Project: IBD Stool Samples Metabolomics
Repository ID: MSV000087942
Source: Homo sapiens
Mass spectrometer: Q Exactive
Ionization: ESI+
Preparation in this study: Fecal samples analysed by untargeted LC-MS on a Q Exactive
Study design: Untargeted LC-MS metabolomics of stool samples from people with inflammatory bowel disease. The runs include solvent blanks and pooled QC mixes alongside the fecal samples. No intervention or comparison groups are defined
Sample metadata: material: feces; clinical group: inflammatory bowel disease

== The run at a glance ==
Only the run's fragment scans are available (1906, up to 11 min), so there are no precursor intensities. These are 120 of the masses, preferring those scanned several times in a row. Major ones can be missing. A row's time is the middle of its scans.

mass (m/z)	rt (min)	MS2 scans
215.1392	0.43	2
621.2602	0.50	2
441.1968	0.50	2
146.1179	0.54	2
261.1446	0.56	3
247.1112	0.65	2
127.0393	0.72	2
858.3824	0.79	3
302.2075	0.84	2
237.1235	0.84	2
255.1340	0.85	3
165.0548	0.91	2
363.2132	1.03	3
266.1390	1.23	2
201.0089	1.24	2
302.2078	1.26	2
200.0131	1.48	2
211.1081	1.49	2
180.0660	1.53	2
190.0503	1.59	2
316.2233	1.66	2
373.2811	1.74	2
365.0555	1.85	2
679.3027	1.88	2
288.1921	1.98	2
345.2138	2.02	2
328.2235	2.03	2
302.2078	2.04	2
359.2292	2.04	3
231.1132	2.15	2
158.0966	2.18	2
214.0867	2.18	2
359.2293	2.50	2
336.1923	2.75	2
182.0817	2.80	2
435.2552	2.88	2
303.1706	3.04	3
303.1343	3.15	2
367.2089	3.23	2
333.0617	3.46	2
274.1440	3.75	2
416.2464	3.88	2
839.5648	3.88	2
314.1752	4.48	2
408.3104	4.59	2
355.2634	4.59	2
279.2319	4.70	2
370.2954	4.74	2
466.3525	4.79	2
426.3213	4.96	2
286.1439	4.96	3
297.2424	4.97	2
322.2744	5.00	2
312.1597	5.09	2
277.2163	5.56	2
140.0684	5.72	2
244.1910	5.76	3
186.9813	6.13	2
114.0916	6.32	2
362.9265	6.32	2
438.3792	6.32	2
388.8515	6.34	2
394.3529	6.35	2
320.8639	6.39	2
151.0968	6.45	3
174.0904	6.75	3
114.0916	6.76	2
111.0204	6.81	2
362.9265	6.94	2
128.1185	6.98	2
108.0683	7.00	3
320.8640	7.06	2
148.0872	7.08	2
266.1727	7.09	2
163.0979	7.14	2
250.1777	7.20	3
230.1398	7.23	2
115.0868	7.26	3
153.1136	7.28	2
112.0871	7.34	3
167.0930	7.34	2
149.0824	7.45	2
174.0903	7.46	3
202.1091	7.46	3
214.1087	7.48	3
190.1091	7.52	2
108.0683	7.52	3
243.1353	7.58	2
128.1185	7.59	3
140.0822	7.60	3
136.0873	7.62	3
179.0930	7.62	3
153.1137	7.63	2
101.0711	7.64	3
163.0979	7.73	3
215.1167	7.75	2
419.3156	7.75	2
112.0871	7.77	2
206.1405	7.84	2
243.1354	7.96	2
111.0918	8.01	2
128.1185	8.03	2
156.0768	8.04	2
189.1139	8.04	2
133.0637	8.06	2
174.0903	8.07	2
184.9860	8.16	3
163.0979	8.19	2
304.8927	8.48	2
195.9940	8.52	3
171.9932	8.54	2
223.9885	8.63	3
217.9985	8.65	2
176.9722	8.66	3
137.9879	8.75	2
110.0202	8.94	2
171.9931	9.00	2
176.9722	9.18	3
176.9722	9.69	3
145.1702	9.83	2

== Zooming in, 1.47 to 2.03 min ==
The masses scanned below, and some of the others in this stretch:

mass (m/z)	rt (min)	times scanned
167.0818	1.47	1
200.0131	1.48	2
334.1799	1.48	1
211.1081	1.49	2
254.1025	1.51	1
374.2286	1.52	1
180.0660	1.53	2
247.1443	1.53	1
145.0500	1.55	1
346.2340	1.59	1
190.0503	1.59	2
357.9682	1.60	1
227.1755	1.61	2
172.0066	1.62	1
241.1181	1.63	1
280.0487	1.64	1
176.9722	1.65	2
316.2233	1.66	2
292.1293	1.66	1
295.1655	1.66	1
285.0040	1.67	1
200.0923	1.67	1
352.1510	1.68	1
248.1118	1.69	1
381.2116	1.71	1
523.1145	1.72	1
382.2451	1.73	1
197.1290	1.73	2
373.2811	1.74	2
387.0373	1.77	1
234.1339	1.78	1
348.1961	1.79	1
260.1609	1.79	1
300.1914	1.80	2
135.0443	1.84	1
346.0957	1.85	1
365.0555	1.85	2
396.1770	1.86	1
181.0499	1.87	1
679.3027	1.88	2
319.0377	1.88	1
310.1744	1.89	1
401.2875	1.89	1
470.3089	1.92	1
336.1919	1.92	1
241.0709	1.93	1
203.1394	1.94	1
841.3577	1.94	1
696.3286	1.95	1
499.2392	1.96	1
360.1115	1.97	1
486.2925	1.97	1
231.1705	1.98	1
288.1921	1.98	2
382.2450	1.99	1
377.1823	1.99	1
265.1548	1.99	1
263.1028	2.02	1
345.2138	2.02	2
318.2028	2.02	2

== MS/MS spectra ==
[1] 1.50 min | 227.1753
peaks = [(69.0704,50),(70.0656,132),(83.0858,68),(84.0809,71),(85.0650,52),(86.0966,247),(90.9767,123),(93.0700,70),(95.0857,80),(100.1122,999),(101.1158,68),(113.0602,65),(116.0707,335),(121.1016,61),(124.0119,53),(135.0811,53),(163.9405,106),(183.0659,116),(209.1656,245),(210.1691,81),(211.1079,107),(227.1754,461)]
Composition C12H23N2O2+; not identified further.
Assigned peaks: 227.1754: C12H23N2O2+ precursor | 209.1656: C12H21N2O+ loss of H2O | 135.0811: C9H11O+ | 121.1016: C9H13+ loss of C3H10N2O2 | 116.0707: C5H10NO2+ loss of C7H13N | 113.0602: C6H9O2+ loss of C6H14N2 | 100.1122: C6H14N+ loss of C6H9NO2 | 95.0857: C7H11+ loss of C5H12N2O2 | 93.0700: C7H9+ loss of C5H14N2O2 | 86.0966: C5H12N+ loss of C7H11NO2 | 85.0650: C5H9O+ loss of C7H14N2O | 84.0809: C5H10N+ loss of C7H13NO2 | 83.0858: C6H11+ loss of C6H12N2O2 | 70.0656: C4H8N+ loss of C8H15NO2 | 69.0704: C5H9+ loss of C7H14N2O2

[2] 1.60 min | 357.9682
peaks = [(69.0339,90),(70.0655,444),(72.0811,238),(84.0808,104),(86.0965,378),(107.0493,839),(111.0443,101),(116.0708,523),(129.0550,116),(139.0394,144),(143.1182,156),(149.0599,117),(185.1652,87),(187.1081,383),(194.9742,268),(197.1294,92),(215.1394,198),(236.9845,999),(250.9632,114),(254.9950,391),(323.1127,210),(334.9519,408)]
Fragments with one fitting formula: 143.1182 C7H15N2O+, 139.0394 C7H7O3+, 129.0550 C6H9O3+, 116.0708 C5H10NO2+, 111.0443 C6H7O2+, 107.0493 C7H7O+, 86.0965 C5H12N+, 84.0808 C5H10N+, 72.0811 C4H10N+, 70.0655 C4H8N+, 69.0339 C4H5O+. Formula: undetermined. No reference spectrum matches.

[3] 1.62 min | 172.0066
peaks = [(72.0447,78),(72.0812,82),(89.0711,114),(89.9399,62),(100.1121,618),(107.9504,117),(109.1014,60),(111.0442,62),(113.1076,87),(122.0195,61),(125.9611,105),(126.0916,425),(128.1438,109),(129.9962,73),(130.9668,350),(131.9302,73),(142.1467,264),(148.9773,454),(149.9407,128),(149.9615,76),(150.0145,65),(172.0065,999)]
Mass differences fit C2H2O to 129.9962. Formula: undetermined. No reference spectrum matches.

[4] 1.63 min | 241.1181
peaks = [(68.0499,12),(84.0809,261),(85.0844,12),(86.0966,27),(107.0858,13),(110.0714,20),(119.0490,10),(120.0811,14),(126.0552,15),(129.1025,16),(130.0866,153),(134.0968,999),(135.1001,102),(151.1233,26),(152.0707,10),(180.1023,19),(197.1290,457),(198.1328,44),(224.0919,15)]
Likely formula C11H16N2O4 ([M+H]+, ion C11H17N2O4+). Class: Carboxylic acids and derivatives.
Assigned peaks: 197.1290: C10H17N2O2+ loss of CO2 | 134.0968: C9H12N+ loss of C2H5NO4 | 130.0866: C6H12NO2+ loss of C5H5NO2 | 84.0809: C5H10N+ loss of C6H7NO4
Chance of each structure for C11H16N2O4 [M+H]+: NC(CCCCn1cccc1C(=O)O)C(=O)O (in silico), p=0.12 | other, p=0.88

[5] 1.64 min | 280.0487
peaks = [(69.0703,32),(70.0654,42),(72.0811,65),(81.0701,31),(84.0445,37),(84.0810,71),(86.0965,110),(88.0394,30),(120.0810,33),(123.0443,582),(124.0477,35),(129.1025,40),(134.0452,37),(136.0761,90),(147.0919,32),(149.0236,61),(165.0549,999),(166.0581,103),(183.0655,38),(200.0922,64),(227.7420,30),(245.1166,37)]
Fragments with one fitting formula: 136.0761 C8H10NO+, 123.0443 C7H7O2+, 86.0965 C5H12N+, 84.0810 C5H10N+, 72.0811 C4H10N+. Formula candidates: C12H11ClN3O3+ 0.09. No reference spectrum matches.

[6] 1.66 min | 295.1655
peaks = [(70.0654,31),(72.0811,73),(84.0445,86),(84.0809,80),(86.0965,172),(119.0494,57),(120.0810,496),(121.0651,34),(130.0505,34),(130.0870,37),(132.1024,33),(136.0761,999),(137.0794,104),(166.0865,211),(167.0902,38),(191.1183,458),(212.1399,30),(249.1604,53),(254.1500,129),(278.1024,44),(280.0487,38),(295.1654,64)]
Formula C15H22N2O4, ion [M+H]+. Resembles H-Tyr-Leu-OH (CC(C)CC(NC(=O)C(N)Cc1ccc(O)cc1)C(=O)O) but not peak for peak; possibly an isomer. Belongs to Organic acids and derivatives / Carboxylic acids and derivatives.
Assigned peaks: 295.1654: C15H23N2O4+ precursor | 249.1604: C14H21N2O2+ loss of CH2O2 | 166.0865: C9H12NO2+ loss of C6H11NO2 | 136.0761: C8H10NO+ loss of C7H13NO3 | 132.1024: C6H14NO2+ loss of C9H9NO2 | 130.0870: C6H12NO2+ loss of C9H11NO2 | 121.0651: C8H9O+ loss of C7H14N2O3 | 120.0810: C8H10N+ loss of C7H13NO4 | 119.0494: C8H7O+ loss of C7H16N2O3 | 86.0965: C5H12N+ | 84.0809: C5H10N+ | 84.0445: C4H6NO+ | 72.0811: C4H10N+ | 70.0654: C4H8N+

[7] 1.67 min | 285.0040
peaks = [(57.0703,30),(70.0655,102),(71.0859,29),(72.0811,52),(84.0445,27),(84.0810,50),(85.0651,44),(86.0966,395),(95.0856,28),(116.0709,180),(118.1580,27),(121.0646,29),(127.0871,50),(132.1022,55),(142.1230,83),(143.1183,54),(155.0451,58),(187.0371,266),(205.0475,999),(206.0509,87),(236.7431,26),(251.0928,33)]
Mass differences fit SO3 to 205.0475. Fragments with one fitting formula: 72.0811 C4H10N+, 70.0655 C4H8N+. Formula: undetermined. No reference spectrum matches.

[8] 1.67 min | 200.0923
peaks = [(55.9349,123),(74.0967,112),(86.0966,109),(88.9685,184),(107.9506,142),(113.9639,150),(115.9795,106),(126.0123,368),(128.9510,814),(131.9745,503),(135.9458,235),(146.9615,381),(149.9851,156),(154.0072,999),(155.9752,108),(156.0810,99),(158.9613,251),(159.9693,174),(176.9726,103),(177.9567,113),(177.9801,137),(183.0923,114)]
Best ion formula, uncertain: C9H14NO4+. Much of the strong signal is not assigned to this ion.

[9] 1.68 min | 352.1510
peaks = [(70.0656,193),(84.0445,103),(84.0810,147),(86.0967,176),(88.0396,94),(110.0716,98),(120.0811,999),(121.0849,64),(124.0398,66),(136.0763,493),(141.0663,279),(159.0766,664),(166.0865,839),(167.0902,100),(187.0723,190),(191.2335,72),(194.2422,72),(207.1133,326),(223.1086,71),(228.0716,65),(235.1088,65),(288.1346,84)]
[M+H]+ of C16H21N3O6; probably Glu-Gly-Phe, NC(CCC(=O)O)C(=O)NCC(=O)NC(Cc1ccccc1)C(=O)O or a near isomer. Class: Polypeptides.
Assigned peaks: 288.1346: C15H18N3O3+ loss of CH2O2 + H2O | 235.1088: C12H15N2O3+ loss of C4H7NO3 | 223.1086: C11H15N2O3+ loss of C5H7NO3 | 207.1133: C11H15N2O2+ loss of C5H7NO4 | 187.0723: C7H11N2O4+ loss of C9H11NO2 | 166.0865: C9H12NO2+ loss of C7H10N2O4 | 159.0766: C6H11N2O3+ loss of C10H11NO3 | 141.0663: C6H9N2O2+ | 136.0763: C8H10NO+ | 124.0398: C6H6NO2+ | 120.0811: C8H10N+ | 110.0716: C5H8N3+ | 88.0396: C3H6NO2+ | 86.0967: C5H12N+ | 84.0810: C5H10N+ | 84.0445: C4H6NO+ | 70.0656: C4H8N+

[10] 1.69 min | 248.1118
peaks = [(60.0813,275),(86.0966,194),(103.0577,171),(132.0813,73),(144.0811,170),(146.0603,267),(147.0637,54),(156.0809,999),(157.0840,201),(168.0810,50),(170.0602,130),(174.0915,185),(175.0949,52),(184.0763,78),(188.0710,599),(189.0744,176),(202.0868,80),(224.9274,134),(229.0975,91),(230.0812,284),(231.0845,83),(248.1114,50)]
Fragments with one fitting formula: 156.0809 C11H10N+, 144.0811 C10H10N+, 132.0813 C9H10N+, 86.0966 C5H12N+, 60.0813 C3H10N+. Formula: undetermined. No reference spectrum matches.

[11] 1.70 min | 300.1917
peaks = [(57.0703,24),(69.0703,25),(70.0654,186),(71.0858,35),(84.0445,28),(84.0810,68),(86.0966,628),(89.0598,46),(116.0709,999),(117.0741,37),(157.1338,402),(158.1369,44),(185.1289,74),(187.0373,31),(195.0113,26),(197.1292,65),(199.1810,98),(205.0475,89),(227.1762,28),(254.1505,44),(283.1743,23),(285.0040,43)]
Likely formula C14H25N3O4 ([M+H]+, ion C14H26N3O4+). Class: Carboxylic acids and derivatives.
Assigned peaks: 254.1505: C12H20N3O3+ loss of C2H6O | 199.1810: C11H23N2O+ loss of C3H3NO3 | 197.1292: C10H17N2O2+ loss of C4H9NO2 | 185.1289: C9H17N2O2+ loss of C5H9NO2 | 157.1338: C8H17N2O+ loss of C6H9NO3 | 116.0709: C5H10NO2+ loss of C9H16N2O2 | 86.0966: C5H12N+ | 84.0810: C5H10N+ | 70.0654: C4H8N+
Chance of each structure for C14H25N3O4 [M+H]+: Ala-Ile-Pro, CCC(C)C(NC(=O)C(C)N)C(=O)N1CCCC1C(=O)O, p=0.11 | Ala-Leu-Pro, CC(C)CC(NC(=O)C(C)N)C(=O)N1CCCC1C(=O)O, p=0.09 | other, p=0.80

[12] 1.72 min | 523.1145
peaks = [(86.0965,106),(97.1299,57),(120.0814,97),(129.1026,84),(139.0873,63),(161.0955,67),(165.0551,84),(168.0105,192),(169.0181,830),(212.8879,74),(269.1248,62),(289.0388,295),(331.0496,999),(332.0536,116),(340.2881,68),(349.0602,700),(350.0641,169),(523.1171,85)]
Fragments with one fitting formula: 139.0873 C7H11N2O+, 129.1026 C6H13N2O+, 120.0814 C8H10N+, 86.0965 C5H12N+. Formula: undetermined. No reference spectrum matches.

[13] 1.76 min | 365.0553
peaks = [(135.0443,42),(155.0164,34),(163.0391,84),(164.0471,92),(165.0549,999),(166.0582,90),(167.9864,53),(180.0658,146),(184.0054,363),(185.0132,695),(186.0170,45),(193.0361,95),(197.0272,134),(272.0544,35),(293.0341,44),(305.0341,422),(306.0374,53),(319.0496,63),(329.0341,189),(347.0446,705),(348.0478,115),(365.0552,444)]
Likely formula C14H12N4O6S ([M+H]+, ion C14H13N4O6S+). Class: Thioethers.
Assigned peaks: 365.0552: C14H13N4O6S+ precursor | 347.0446: C14H11N4O5S+ loss of H2O | 329.0341: C14H9N4O4S+ loss of 2 H2O | 319.0496: C13H11N4O4S+ loss of CH2O2 | 305.0341: C12H9N4O4S+ loss of C2H4O2 | 293.0341: C11H9N4O4S+ loss of C3H4O2 | 197.0272: C9H9O3S+ loss of C5H4N4O3 | 193.0361: C7H5N4O3+ loss of C7H8O3S | 185.0132: C5H5N4O2S+ loss of C9H8O4 | 184.0054: C5H4N4O2S+• | 180.0658: C9H10NO3+ loss of C5H3N3O3S | 165.0549: C9H9O3+ | 163.0391: C9H7O3+ | 135.0443: C8H7O2+

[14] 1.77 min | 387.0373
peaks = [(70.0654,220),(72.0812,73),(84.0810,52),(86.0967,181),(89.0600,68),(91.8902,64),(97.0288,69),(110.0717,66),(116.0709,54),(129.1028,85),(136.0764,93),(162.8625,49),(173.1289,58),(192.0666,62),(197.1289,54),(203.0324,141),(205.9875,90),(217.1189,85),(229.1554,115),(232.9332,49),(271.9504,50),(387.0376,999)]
Best ion formula, uncertain: C14H12N4NaO6S+. Another ion of the same compound would help confirm this.

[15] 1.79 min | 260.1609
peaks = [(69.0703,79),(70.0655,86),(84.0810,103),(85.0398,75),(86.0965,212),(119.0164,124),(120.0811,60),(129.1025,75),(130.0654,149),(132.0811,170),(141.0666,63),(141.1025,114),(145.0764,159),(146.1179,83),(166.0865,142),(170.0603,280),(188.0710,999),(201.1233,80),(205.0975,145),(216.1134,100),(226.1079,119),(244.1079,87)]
Best ion formula, uncertain: C11H22N3O4+. Much of the strong signal is not assigned to this ion.

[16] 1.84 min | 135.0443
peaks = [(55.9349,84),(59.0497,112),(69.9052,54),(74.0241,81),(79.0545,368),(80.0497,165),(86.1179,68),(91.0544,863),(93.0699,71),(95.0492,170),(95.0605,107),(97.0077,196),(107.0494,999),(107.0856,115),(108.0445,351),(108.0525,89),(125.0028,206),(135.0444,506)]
Composition C8H7O2+; not identified further.
Assigned peaks: 135.0444: C8H7O2+ precursor | 107.0494: C7H7O+ loss of CO | 91.0544: C7H7+ loss of CO2 | 79.0545: C6H7+ loss of C2O2
Chance of each structure: Phthalide, O=C1OCc2ccccc21 as [M+H]+, p=0.20 | Mandelic acid, O=C(O)C(O)c1ccccc1 as [M+H-H2O]+, p=0.13 | 4-(Hydroxymethyl)benzoic acid, O=C(O)c1ccc(CO)cc1 as [M+H-H2O]+, p=0.03 | other, p=0.64

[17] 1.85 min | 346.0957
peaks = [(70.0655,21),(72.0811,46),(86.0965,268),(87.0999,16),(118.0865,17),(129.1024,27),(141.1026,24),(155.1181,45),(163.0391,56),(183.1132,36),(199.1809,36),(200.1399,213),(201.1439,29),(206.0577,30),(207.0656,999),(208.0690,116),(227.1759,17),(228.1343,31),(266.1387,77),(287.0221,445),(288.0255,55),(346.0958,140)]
Composition C14H20NO7S+; not identified further.
Assigned peaks: 346.0958: C14H20NO7S+ precursor | 287.0221: C11H11O7S+ loss of C3H9N | 266.1387: C14H20NO4+ loss of SO3 | 207.0656: C11H11O4+ loss of C3H9NO3S | 163.0391: C9H7O3+ loss of C5H13NO4S | 86.0965: C5H12N+ | 72.0811: C4H10N+
Chance of each structure for C14H20NO7S [M]+: C[N+](C)(C)CCOC(=O)C=Cc1ccc(O)c(OS(=O)(=O)O)c1 (in silico), p=0.05 | C[N+](C)(C)CCOC(=O)C=Cc1ccc(OS(=O)(=O)O)c(O)c1 (in silico), p=0.05 | other, p=0.90

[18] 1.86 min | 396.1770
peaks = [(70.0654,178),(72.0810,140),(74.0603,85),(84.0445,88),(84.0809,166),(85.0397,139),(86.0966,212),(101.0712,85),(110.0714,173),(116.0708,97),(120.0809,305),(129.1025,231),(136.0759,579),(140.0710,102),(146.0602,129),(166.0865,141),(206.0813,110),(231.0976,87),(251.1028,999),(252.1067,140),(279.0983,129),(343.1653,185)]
Tentatively Asp-Tyr-Val, CC(C)C(NC(=O)C(Cc1ccc(O)cc1)NC(=O)C(N)CC(=O)O)C(=O)O or a related isomer (C18H25N3O7, [M+H]+).
Assigned peaks: 279.0983: C13H15N2O5+ loss of C5H11NO2 | 251.1028: C12H15N2O4+ loss of C6H11NO3 | 231.0976: C9H15N2O5+ loss of C9H11NO2 | 206.0813: C11H12NO3+ loss of C7H14N2O4 | 166.0865: C9H12NO2+ | 146.0602: C9H8NO+ | 140.0710: C7H10NO2+ | 136.0759: C8H10NO+ | 129.1025: C6H13N2O+ | 120.0809: C8H10N+ | 116.0708: C5H10NO2+ | 110.0714: C5H8N3+ | 101.0712: C4H9N2O+ | 86.0966: C5H12N+ | 85.0397: C3H5N2O+ | 84.0809: C5H10N+ | 84.0445: C4H6NO+ | 74.0603: C3H8NO+ | 72.0810: C4H10N+ | 70.0654: C4H8N+

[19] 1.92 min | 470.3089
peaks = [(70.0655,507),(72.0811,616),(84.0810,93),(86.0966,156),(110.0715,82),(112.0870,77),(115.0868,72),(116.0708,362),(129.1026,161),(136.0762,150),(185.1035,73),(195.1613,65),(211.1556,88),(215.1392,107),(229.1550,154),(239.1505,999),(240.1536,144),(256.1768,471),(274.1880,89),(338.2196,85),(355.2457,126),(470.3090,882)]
Likely formula C21H39N7O5 ([M+H]+, ion C21H40N7O5+). Class: Polypeptides.
Assigned peaks: 470.3090: C21H40N7O5+ precursor | 355.2457: C16H31N6O3+ loss of C5H9NO2 | 338.2196: C16H28N5O3+ loss of C5H12N2O2 | 274.1880: C11H24N5O3+ loss of C10H16N2O2 | 256.1768: C11H22N5O2+ | 239.1505: C11H19N4O2+ | 229.1550: C11H21N2O3+ | 215.1392: C10H19N2O3+ | 211.1556: C10H19N4O+ | 195.1613: C10H19N4+ | 185.1035: C7H13N4O2+ | 136.0762: C8H10NO+ | 129.1026: C6H13N2O+ | 116.0708: C5H10NO2+ | 115.0868: C5H11N2O+ | 112.0870: C5H10N3+ | 110.0715: C5H8N3+ | 86.0966: C5H12N+ | 84.0810: C5H10N+ | 72.0811: C4H10N+ | 70.0655: C4H8N+
Chance of each structure for C21H39N7O5 [M+H]+: CC(C)C(N)C(=O)NC(CCCNC(=N)N)C(=O)NC(C(=O)N1CCCC1C(=O)O)C(C)C (in silico), p=0.15 | other, p=0.85

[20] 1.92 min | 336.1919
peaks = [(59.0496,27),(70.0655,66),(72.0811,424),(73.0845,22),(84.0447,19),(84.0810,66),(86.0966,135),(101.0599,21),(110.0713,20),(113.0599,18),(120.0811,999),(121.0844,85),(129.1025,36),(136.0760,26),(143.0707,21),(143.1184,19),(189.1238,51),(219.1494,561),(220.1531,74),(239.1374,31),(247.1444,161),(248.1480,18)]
Likely formula C17H25N3O4 ([M+H]+, ion C17H26N3O4+).
Assigned peaks: 247.1444: C14H19N2O2+ loss of C3H7NO2 | 219.1494: C13H19N2O+ loss of C4H7NO3 | 189.1238: C8H17N2O3+ loss of C9H9NO | 120.0811: C8H10N+ | 86.0966: C5H12N+ | 84.0810: C5H10N+ | 72.0811: C4H10N+ | 70.0655: C4H8N+
Chance of each structure for C17H25N3O4 [M+H]+: Phe-Val-Ala, CC(NC(=O)C(NC(=O)C(N)Cc1ccccc1)C(C)C)C(=O)O, p=0.45 | Phe-Ala-Val, CC(NC(=O)C(N)Cc1ccccc1)C(=O)NC(C(=O)O)C(C)C, p=0.08 | other, p=0.47

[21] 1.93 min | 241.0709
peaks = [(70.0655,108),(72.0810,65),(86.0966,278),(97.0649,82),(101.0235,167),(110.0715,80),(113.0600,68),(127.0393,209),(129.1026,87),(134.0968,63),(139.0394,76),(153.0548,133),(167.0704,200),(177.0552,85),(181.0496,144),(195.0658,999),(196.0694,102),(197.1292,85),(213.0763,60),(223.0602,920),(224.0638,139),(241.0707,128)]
Formula C11H12O6 ([M+H]+), rings plus double bonds: 6. No structure assigned.
Assigned peaks: 241.0707: C11H13O6+ precursor | 223.0602: C11H11O5+ loss of H2O | 213.0763: C10H13O5+ loss of CO | 195.0658: C10H11O4+ loss of CH2O2 | 181.0496: C9H9O4+ loss of C2H4O2 | 177.0552: C10H9O3+ loss of CH2O2 + H2O | 167.0704: C9H11O3+ loss of C2H2O3 | 153.0548: C8H9O3+ loss of C3H4O3 | 139.0394: C7H7O3+ loss of C4H6O3 | 127.0393: C6H7O3+ loss of C5H6O3 | 113.0600: C6H9O2+ loss of C5H4O4 | 101.0235: C4H5O3+ loss of C7H8O3 | 97.0649: C6H9O+ loss of C5H4O5

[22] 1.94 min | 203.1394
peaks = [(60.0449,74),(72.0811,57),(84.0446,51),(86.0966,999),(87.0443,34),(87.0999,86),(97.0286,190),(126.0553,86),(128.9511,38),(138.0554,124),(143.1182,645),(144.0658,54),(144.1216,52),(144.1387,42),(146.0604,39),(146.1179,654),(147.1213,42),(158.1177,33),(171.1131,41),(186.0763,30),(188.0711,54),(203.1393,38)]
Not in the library, but it fragments like Gly-Ile (CCC(C)C(NC(=O)CN)C(=O)O) offset by +14.0157 = +CH2. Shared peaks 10, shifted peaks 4. That gives C9H18N2O3 ([M+H]+). The scaffold is a hypothesis.
Assigned peaks: 203.1393: C9H19N2O3+ precursor | 171.1131: C8H15N2O2+ loss of CH4O | 158.1177: C8H16NO2+ loss of CH3NO | 146.1179: C7H16NO2+ loss of C2H3NO | 144.0658: C6H10NO3+ loss of C3H9N | 143.1182: C7H15N2O+ loss of C2H4O2 | 126.0553: C6H8NO2+ | 86.0966: C5H12N+ loss of C4H7NO3 | 84.0446: C4H6NO+ loss of C5H13NO2 | 72.0811: C4H10N+ loss of C5H9NO3 | 60.0449: C2H6NO+ loss of C7H13NO2

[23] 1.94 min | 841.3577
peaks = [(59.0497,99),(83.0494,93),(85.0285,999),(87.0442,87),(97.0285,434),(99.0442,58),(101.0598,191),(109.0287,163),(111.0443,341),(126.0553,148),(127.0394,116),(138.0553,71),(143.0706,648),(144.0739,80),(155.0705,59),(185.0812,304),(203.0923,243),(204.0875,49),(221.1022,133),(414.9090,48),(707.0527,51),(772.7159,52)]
Fragments with one fitting formula: 155.0705 C8H11O3+, 143.0706 C7H11O3+, 138.0553 C7H8NO2+, 127.0394 C6H7O3+, 126.0553 C6H8NO2+, 111.0443 C6H7O2+, 109.0287 C6H5O2+, 101.0598 C5H9O2+, 99.0442 C5H7O2+, 97.0285 C5H5O2+, 87.0442 C4H7O2+, 85.0285 C4H5O2+, 83.0494 C5H7O+, 59.0497 C3H7O+. Formula: undetermined. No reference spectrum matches.

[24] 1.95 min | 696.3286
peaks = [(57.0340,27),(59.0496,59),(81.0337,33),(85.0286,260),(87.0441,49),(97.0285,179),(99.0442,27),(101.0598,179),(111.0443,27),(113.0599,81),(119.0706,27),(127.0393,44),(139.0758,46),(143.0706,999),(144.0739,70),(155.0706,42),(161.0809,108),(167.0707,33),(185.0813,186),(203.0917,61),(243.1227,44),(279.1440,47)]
Best ion formula, uncertain: C27H54NO19+.
Assigned peaks: 279.1440: C12H23O7+ | 243.1227: C12H19O5+ | 203.0917: C9H15O5+ | 185.0813: C9H13O4+ | 161.0809: C7H13O4+ | 155.0706: C8H11O3+ | 143.0706: C7H11O3+ | 139.0758: C8H11O2+ | 127.0393: C6H7O3+ | 113.0599: C6H9O2+ | 101.0598: C5H9O2+ | 97.0285: C5H5O2+ | 87.0441: C4H7O2+ | 85.0286: C4H5O2+ | 59.0496: C3H7O+

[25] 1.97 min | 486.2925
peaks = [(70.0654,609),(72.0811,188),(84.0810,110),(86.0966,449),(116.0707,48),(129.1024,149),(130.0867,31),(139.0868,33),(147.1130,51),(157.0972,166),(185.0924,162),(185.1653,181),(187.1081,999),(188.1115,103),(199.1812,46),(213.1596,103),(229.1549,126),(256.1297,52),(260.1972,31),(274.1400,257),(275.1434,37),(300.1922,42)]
Likely formula C22H39N5O7 ([M+H]+, ion C22H40N5O7+). Class: Polypeptides.
Assigned peaks: 300.1922: C14H26N3O4+ loss of C8H14N2O3 | 274.1400: C11H20N3O5+ | 256.1297: C11H18N3O4+ | 229.1549: C11H21N2O3+ | 213.1596: C11H21N2O2+ | 199.1812: C11H23N2O+ | 187.1081: C8H15N2O3+ | 185.1653: C10H21N2O+ | 185.0924: C8H13N2O3+ | 157.0972: C7H13N2O2+ | 147.1130: C6H15N2O2+ | 129.1024: C6H13N2O+ | 116.0707: C5H10NO2+ | 86.0966: C5H12N+ | 84.0810: C5H10N+ | 72.0811: C4H10N+ | 70.0654: C4H8N+
Chance of each structure for C22H39N5O7 [M+H]+: CC(C)CC(NC(=O)C(N)C(C)C)C(=O)NC(CO)C(=O)N1CCCC1C(=O)NC(C)C(=O)O, p=0.11 | CCC(C)C(NC(=O)C(N)C(C)C)C(=O)NC(CO)C(=O)N1CCCC1C(=O)NC(C)C(=O)O (in silico), p=0.03 | other, p=0.86

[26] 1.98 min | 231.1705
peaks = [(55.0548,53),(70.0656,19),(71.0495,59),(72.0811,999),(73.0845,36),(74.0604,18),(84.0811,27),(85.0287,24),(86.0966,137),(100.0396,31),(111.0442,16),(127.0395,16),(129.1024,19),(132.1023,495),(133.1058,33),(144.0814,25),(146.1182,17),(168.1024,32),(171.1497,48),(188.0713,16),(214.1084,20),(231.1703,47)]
Likely formula C11H22N2O3 ([M+H]+, ion C11H23N2O3+). Class: Carboxylic acids and derivatives.
Assigned peaks: 231.1703: C11H23N2O3+ precursor | 171.1497: C9H19N2O+ loss of C2H4O2 | 132.1023: C6H14NO2+ loss of C5H9NO | 86.0966: C5H12N+ loss of C6H11NO3 | 72.0811: C4H10N+ loss of C7H13NO3 | 71.0495: C4H7O+ loss of C7H16N2O2 | 55.0548: C4H7+ loss of C7H16N2O3
Chance of each structure for C11H22N2O3 [M+H]+: Valylleucine, CC(C)CC(NC(=O)C(N)C(C)C)C(=O)O, p=0.08 | ValylIsoleucine, CCC(C)C(NC(=O)C(N)C(C)C)C(=O)O, p=0.05 | other, p=0.87

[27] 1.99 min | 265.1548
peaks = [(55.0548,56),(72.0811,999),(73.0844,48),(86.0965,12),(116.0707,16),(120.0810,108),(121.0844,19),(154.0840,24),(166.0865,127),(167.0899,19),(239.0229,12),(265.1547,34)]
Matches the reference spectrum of Valylphenylalanine. Formula C14H20N2O3, ion [M+H]+, structure CC(C)C(N)C(=O)NC(Cc1ccccc1)C(=O)O. (Carboxylic acids and derivatives).
Assigned peaks: 265.1547: C14H21N2O3+ precursor | 166.0865: C9H12NO2+ from *NC(Cc1ccccc1)C(=O)O | 120.0810: C8H10N+ phenylalanine immonium | 116.0707: C5H10NO2+ loss of C9H11NO | 86.0965: C5H12N+ loss of C9H9NO3 | 72.0811: C4H10N+ valine immonium | 55.0548: C4H7+

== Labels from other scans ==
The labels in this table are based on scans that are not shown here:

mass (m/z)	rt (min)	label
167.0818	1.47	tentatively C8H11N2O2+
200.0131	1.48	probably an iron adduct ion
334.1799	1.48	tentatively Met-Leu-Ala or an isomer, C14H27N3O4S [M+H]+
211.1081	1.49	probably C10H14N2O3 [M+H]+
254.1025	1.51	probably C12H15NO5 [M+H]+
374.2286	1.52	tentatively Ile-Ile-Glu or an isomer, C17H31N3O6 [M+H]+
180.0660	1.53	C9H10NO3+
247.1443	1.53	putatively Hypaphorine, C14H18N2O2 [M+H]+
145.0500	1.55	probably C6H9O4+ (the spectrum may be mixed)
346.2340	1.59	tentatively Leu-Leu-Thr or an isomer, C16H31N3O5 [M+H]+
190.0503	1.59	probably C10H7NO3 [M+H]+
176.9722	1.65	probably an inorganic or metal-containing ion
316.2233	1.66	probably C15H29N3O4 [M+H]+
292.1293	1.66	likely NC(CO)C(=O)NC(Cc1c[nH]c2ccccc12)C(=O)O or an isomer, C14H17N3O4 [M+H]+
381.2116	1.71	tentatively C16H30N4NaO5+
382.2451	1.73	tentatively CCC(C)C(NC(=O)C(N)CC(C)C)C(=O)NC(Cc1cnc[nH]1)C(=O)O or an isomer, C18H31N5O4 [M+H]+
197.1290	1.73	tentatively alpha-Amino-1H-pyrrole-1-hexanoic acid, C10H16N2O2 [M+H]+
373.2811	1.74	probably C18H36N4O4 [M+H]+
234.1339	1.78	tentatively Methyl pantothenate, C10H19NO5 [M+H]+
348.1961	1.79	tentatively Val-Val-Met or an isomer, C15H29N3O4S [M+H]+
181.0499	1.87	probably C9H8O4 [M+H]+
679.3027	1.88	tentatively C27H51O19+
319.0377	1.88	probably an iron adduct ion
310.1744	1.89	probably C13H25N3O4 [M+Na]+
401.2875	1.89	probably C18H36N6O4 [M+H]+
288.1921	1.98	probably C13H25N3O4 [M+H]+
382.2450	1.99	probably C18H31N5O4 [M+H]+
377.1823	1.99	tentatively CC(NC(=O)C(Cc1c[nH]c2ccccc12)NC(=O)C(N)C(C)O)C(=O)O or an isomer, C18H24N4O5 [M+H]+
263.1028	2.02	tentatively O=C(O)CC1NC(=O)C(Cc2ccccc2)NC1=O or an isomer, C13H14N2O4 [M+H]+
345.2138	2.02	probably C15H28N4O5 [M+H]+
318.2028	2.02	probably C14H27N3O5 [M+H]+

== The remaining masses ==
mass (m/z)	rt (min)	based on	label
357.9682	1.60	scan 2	unlabelled
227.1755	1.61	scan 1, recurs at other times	C12H23N2O2+ (perhaps background, or a peak's tail)
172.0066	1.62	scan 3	unlabelled
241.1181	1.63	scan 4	probably C11H16N2O4 [M+H]+
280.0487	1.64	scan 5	unlabelled
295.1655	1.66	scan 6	tentatively H-Tyr-Leu-OH or an isomer, C15H22N2O4 [M+H]+
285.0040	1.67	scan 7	unlabelled
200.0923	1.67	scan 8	tentatively C9H14NO4+ (the spectrum may be mixed)
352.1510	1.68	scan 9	likely Glu-Gly-Phe or an isomer, C16H21N3O6 [M+H]+
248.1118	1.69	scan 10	unlabelled
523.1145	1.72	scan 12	unlabelled
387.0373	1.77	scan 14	tentatively C14H12N4NaO6S+
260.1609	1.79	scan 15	tentatively C11H22N3O4+ (the spectrum may be mixed)
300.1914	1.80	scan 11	probably C14H25N3O4 [M+H]+
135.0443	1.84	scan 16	C8H7O2+
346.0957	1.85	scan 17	C14H20NO7S+
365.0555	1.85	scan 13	probably C14H12N4O6S [M+H]+
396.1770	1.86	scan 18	tentatively Asp-Tyr-Val or an isomer, C18H25N3O7 [M+H]+
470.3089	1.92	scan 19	probably C21H39N7O5 [M+H]+
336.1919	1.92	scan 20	probably C17H25N3O4 [M+H]+
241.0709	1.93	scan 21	probably C11H12O6 [M+H]+
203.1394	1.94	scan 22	probably C9H18N2O3 [M+H]+
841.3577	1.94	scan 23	unlabelled
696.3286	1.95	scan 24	tentatively C27H54NO19+
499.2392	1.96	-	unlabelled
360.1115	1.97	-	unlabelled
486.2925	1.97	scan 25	probably C22H39N5O7 [M+H]+
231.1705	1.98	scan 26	probably C11H22N2O3 [M+H]+
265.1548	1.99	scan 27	putatively Valylphenylalanine, C14H20N2O3 [M+H]+